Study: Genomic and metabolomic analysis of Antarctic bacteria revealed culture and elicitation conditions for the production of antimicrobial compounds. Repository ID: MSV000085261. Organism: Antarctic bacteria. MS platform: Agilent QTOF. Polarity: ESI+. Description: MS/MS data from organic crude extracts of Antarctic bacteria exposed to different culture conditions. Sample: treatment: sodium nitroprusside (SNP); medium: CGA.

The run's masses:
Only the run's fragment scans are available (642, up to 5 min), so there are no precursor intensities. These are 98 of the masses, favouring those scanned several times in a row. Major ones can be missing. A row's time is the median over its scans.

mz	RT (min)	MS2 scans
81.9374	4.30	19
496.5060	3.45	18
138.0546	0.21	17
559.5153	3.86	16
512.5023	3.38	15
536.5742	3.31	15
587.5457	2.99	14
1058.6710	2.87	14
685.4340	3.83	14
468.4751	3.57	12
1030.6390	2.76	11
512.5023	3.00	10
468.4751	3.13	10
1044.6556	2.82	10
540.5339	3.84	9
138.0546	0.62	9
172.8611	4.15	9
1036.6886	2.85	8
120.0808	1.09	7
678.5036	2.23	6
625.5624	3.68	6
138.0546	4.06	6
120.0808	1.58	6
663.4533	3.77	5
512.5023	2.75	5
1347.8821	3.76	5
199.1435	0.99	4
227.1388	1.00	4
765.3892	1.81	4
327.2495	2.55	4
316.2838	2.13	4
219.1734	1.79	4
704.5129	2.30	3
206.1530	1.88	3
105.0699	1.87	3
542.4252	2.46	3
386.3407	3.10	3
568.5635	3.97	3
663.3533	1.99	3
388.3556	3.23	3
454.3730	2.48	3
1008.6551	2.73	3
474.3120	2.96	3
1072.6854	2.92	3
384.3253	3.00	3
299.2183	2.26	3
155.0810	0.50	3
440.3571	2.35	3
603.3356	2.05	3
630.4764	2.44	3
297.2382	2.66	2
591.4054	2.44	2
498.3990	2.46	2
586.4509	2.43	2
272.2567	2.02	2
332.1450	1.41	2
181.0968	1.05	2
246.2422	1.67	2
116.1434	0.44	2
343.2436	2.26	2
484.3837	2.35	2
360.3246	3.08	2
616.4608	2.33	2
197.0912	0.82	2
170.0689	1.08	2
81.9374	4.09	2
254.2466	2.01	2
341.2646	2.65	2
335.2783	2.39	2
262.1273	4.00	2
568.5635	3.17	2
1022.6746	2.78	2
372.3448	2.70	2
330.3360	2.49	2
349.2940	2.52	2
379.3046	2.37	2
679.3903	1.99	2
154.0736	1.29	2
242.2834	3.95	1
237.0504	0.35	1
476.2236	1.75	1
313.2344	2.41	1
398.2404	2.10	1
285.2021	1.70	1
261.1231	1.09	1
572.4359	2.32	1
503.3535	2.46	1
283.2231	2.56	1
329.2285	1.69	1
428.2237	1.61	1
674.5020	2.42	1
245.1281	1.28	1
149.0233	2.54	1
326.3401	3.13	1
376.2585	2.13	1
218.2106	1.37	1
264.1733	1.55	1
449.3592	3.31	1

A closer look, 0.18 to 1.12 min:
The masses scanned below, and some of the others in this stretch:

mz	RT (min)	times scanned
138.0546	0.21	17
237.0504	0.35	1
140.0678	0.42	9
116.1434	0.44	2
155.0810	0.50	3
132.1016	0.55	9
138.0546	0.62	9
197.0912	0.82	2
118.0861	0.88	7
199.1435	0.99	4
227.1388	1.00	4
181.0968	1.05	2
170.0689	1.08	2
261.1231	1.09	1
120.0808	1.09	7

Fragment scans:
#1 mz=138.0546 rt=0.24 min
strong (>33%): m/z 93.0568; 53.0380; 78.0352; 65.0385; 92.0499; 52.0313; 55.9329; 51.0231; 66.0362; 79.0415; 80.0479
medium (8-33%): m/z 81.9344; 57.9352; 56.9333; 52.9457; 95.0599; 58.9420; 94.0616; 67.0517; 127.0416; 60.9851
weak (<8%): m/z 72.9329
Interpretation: Ion formula C7H8NO2+; adduct and structure open. Confidence 1.00. Likely class: Pyridines and derivatives.
Annotated peaks:
92.0499 = C6H6N+
80.0479 = C5H6N+
78.0352 = C5H4N+
65.0385 = C5H5+
53.0380 = C4H5+
51.0231 = C4H3+

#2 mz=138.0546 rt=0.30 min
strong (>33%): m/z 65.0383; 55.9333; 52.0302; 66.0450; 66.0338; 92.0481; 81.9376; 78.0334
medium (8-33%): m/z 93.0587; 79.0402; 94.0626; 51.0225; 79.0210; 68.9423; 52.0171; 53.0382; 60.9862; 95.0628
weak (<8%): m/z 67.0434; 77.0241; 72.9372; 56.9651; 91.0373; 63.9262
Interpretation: Ion formula C7H8NO2+; adduct and structure open. Confidence 1.00. Likely class: Pyridines and derivatives.
Annotated peaks:
92.0481 = C6H6N+
78.0334 = C5H4N+
66.0338 = C4H4N+
65.0383 = C5H5+
53.0382 = C4H5+
52.0171 = C3H2N+
51.0225 = C4H3+

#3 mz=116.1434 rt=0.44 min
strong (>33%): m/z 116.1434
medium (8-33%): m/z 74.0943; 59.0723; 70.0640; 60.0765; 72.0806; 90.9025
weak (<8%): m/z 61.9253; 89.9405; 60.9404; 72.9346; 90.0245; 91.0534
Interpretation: Ion formula C7H18N+; adduct and structure open. A better scan would help confirm this.

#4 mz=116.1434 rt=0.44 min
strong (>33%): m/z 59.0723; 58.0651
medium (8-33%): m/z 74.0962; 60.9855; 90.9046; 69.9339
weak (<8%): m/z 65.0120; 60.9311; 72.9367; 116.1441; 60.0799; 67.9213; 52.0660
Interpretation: Ion formula C7H18N+; adduct and structure open. Confidence 1.00. Likely class: Organonitrogen compounds.
Annotated peaks:
116.1441 = C7H18N+ (precursor)
74.0962 = C4H12N+
58.0651 = C3H8N+

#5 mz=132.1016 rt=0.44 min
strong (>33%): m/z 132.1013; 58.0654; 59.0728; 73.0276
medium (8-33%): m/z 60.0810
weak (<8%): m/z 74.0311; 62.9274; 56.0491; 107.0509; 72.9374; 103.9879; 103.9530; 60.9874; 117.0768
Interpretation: Ion formula C6H14NO2+; adduct and structure open. Confidence 1.00. Likely class: Organonitrogen compounds.
Annotated peaks:
132.1013 = C6H14NO2+ (precursor)
73.0276 = C3H5O2+
60.0810 = C3H10N+
58.0654 = C3H8N+
56.0491 = C3H6N+
Candidates for C6H13NO2 [M+H]+, with the chance of each:
Beta-alanine betaine, C[N+](C)(C)CCC(=O)[O-]: 44%
not listed: 56%

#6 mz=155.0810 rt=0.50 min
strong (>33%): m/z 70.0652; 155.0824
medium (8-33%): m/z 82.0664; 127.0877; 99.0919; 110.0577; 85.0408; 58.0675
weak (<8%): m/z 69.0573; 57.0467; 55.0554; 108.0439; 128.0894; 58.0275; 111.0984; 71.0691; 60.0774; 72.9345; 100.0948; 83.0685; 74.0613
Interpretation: [M+H]+ of C7H10N2O2; probably Cyclo-prolylglycine, O=C1NCC(=O)N2CCCC12 or a near isomer. Confidence 0.86. Likely class: Carboxylic acids and derivatives.
Annotated peaks:
155.0824 = C7H11N2O2+ (precursor)
127.0877 = C6H11N2O+
108.0439 = C6H6NO+
99.0919 = C5H11N2+
85.0408 = C3H5N2O+
82.0664 = C5H8N+
70.0652 = C4H8N+
55.0554 = C4H7+

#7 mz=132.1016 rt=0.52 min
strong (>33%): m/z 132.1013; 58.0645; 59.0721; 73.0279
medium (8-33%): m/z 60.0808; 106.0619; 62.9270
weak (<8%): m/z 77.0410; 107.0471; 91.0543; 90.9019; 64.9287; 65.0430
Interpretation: Ion formula C6H14NO2+; adduct and structure open. Confidence 1.00. Likely class: Organonitrogen compounds.
Annotated peaks:
132.1013 = C6H14NO2+ (precursor)
73.0279 = C3H5O2+
60.0808 = C3H10N+
58.0645 = C3H8N+
Candidates for C6H13NO2 [M+H]+, with the chance of each:
Beta-alanine betaine, C[N+](C)(C)CCC(=O)[O-]: 44%
not listed: 56%

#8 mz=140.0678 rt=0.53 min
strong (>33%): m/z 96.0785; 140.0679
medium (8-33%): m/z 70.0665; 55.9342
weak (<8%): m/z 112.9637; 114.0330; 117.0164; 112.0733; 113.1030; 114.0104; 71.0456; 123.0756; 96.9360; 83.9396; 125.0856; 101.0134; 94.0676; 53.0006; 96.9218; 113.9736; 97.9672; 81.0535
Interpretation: Ion C5H11NNaO2+, likely [M+Na]+ of C5H11NO2; structure open. A better scan would help confirm this. Confidence 0.80.
Annotated peaks:
140.0679 = C5H11NNaO2+ (precursor)
112.0733 = C4H11NNaO+
96.0785 = C4H11NNa+
70.0665 = C4H8N+

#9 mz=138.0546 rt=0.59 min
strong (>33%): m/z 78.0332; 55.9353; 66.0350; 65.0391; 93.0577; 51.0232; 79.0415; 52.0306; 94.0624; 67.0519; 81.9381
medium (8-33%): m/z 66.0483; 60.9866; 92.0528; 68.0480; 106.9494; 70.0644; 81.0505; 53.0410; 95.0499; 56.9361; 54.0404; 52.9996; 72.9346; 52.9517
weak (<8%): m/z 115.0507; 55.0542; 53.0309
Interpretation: Ion formula C7H8NO2+; adduct and structure open. Confidence 1.00. Likely class: Pyridines and derivatives.
Annotated peaks:
95.0499 = C6H7O+
78.0332 = C5H4N+
68.0480 = C4H6N+
66.0350 = C4H4N+
65.0391 = C5H5+
55.0542 = C4H7+
51.0232 = C4H3+

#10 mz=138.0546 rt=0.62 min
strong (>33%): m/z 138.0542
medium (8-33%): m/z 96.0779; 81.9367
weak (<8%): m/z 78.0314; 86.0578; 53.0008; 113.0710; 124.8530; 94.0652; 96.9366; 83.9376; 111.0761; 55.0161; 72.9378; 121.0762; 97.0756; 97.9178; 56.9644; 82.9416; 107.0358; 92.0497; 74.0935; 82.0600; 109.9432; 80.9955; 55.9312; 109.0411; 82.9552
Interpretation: Ion formula C7H8NO2+; adduct and structure open.

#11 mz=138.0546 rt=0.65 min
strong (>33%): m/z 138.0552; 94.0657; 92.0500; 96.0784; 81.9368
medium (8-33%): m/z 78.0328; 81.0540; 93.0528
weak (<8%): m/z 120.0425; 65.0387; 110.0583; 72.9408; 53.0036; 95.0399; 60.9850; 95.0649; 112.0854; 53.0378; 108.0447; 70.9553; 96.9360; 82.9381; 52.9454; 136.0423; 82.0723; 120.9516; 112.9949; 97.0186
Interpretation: Ion formula C7H8NO2+; adduct and structure open. Confidence 1.00. Likely class: Pyridines and derivatives.
Annotated peaks:
138.0552 = C7H8NO2+ (precursor)
120.0425 = C7H6NO+
110.0583 = C6H8NO+
108.0447 = C6H6NO+
94.0657 = C6H8N+
92.0500 = C6H6N+
78.0328 = C5H4N+
65.0387 = C5H5+
53.0378 = C4H5+
53.0036 = C3HO+

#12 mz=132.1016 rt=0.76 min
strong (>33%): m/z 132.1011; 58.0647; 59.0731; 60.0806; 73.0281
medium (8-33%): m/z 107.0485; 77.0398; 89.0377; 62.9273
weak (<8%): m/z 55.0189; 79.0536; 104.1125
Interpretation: Ion C6H14NO2+, likely [M+H]+ of C6H13NO2; structure open. Confidence 0.90.
Annotated peaks:
132.1011 = C6H14NO2+ (precursor)
73.0281 = C3H5O2+
60.0806 = C3H10N+
58.0647 = C3H8N+
55.0189 = C3H3O+
Candidates for C6H13NO2 [M+H]+, with the chance of each:
Beta-alanine betaine, C[N+](C)(C)CCC(=O)[O-]: 56%
not listed: 44%

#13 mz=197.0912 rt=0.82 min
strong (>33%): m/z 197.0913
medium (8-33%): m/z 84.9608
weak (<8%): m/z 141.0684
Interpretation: Tentative composition C9H13N2O3+. A better scan would help confirm this.

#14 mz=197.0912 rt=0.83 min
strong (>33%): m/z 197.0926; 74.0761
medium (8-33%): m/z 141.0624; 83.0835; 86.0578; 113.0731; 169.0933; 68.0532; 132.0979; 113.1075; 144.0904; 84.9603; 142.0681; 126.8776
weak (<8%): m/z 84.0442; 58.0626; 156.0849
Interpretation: Ion formula C9H13N2O3+; adduct and structure open. A better scan would help confirm this. Some main peaks are unassigned, so the spectrum may be mixed.

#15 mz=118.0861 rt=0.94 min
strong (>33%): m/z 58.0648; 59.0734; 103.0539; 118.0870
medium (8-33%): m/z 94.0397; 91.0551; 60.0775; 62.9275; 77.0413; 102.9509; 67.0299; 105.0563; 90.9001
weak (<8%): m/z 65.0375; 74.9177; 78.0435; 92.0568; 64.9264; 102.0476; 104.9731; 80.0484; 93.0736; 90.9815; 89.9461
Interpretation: Ion formula C5H12NO2+; adduct and structure open. Confidence 0.99.
Annotated peaks:
118.0870 = C5H12NO2+ (precursor)
65.0375 = C5H5+
58.0648 = C3H8N+

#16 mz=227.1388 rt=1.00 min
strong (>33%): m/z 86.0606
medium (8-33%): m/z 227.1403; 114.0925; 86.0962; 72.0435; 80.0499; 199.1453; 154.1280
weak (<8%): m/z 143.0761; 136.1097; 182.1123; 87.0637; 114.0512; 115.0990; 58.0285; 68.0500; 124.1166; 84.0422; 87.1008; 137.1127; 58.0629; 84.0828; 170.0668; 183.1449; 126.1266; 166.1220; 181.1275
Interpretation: Formula C11H18N2O3, ion [M+H]+. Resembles cyclo(L-Leu-L-4-Hyp) (N12CC(O)CC1C(=O)NC(CC(C)C)C2=O) but not peak for peak; possibly an isomer. Class: Organic acids and derivatives / Carboxylic acids and derivatives.
Annotated peaks:
227.1403 = C11H19N2O3+ (precursor)
199.1453 = C10H19N2O2+
166.1220 = C10H16NO+
114.0925 = C6H12NO+
86.0962 = C5H12N+
86.0606 = C4H8NO+
80.0499 = C5H6N+
72.0435 = C3H6NO+
68.0500 = C4H6N+

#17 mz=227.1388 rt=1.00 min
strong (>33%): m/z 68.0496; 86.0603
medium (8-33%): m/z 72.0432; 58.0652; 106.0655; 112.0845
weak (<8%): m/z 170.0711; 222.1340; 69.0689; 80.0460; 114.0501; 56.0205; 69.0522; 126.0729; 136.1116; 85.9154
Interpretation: C11H18N2O3, [M+H]+: cyclo(L-Leu-L-4-Hyp) or an isomer (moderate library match). CC(C)CC1NC(=O)C2CC(O)CN2C1=O. Class: Carboxylic acids and derivatives.
Annotated peaks:
136.1116 = C9H14N+
86.0603 = C4H8NO+
72.0432 = C3H6NO+
68.0496 = C4H6N+
58.0652 = C3H8N+

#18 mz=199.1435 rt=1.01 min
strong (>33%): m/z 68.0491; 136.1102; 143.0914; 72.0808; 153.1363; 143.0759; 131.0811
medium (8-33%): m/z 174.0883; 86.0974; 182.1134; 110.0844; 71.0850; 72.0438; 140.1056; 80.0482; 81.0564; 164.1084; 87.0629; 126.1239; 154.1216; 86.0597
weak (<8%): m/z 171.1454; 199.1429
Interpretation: Ion formula C10H19N2O2+; adduct and structure open. May be an in-source fragment. Confidence 0.92.
Annotated peaks:
199.1429 = C10H19N2O2+ (precursor)
154.1216 = C9H16NO+
140.1056 = C8H14NO+
136.1102 = C9H14N+
131.0811 = C5H11N2O2+
86.0974 = C5H12N+
86.0597 = C4H8NO+
80.0482 = C5H6N+
72.0808 = C4H10N+
72.0438 = C3H6NO+
71.0850 = C5H11+
68.0491 = C4H6N+

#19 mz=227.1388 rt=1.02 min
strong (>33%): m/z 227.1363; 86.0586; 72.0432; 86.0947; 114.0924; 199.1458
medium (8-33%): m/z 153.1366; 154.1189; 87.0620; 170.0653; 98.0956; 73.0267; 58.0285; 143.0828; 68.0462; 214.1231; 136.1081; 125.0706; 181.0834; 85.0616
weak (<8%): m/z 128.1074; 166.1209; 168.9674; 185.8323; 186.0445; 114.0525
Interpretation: C11H18N2O3, [M+H]+: cyclo(L-Leu-L-4-Hyp) or an isomer (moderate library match). CC(C)CC1NC(=O)C2CC(O)CN2C1=O. Belongs to Organic acids and derivatives / Carboxylic acids and derivatives.
Annotated peaks:
227.1363 = C11H19N2O3+ (precursor)
153.1366 = C9H17N2+
114.0924 = C6H12NO+
86.0947 = C5H12N+
86.0586 = C4H8NO+
72.0432 = C3H6NO+

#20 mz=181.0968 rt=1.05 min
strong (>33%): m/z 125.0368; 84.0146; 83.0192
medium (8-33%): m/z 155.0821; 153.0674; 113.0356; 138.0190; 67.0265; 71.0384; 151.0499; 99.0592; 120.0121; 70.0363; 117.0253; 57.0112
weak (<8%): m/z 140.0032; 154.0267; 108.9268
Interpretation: Ion formula C9H13N2O2+; adduct and structure open. A better scan would help confirm this. Some main peaks are unassigned, so the spectrum may be mixed.

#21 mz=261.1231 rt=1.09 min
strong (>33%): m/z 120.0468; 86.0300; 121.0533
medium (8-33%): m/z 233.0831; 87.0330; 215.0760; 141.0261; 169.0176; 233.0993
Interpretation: Tentative composition C14H17N2O3+. A better scan would help confirm this.

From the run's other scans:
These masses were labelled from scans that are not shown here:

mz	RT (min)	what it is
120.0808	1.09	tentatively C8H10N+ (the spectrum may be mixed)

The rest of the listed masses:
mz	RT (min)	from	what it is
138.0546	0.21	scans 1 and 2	C7H8NO2+
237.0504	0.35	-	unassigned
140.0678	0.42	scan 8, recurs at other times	probably C5H11NO2 [M+Na]+ (perhaps background, or a peak's tail)
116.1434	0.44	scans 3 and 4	probably C7H18N+
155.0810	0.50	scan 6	likely Cyclo-prolylglycine or an isomer, C7H10N2O2 [M+H]+
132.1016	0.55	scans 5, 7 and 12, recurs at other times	probably C6H13NO2 [M+H]+ (perhaps background, or a peak's tail)
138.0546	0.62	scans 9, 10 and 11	C7H8NO2+
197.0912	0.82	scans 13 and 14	tentatively C9H13N2O3+
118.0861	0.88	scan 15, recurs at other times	C5H12NO2+ (perhaps background, or a peak's tail)
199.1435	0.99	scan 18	C10H19N2O2+
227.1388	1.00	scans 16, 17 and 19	tentatively cyclo(L-Leu-L-4-Hyp) or an isomer, C11H18N2O3 [M+H]+
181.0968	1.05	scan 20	probably C9H13N2O2+ (the spectrum may be mixed)
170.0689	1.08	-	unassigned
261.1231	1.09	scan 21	tentatively C14H17N2O3+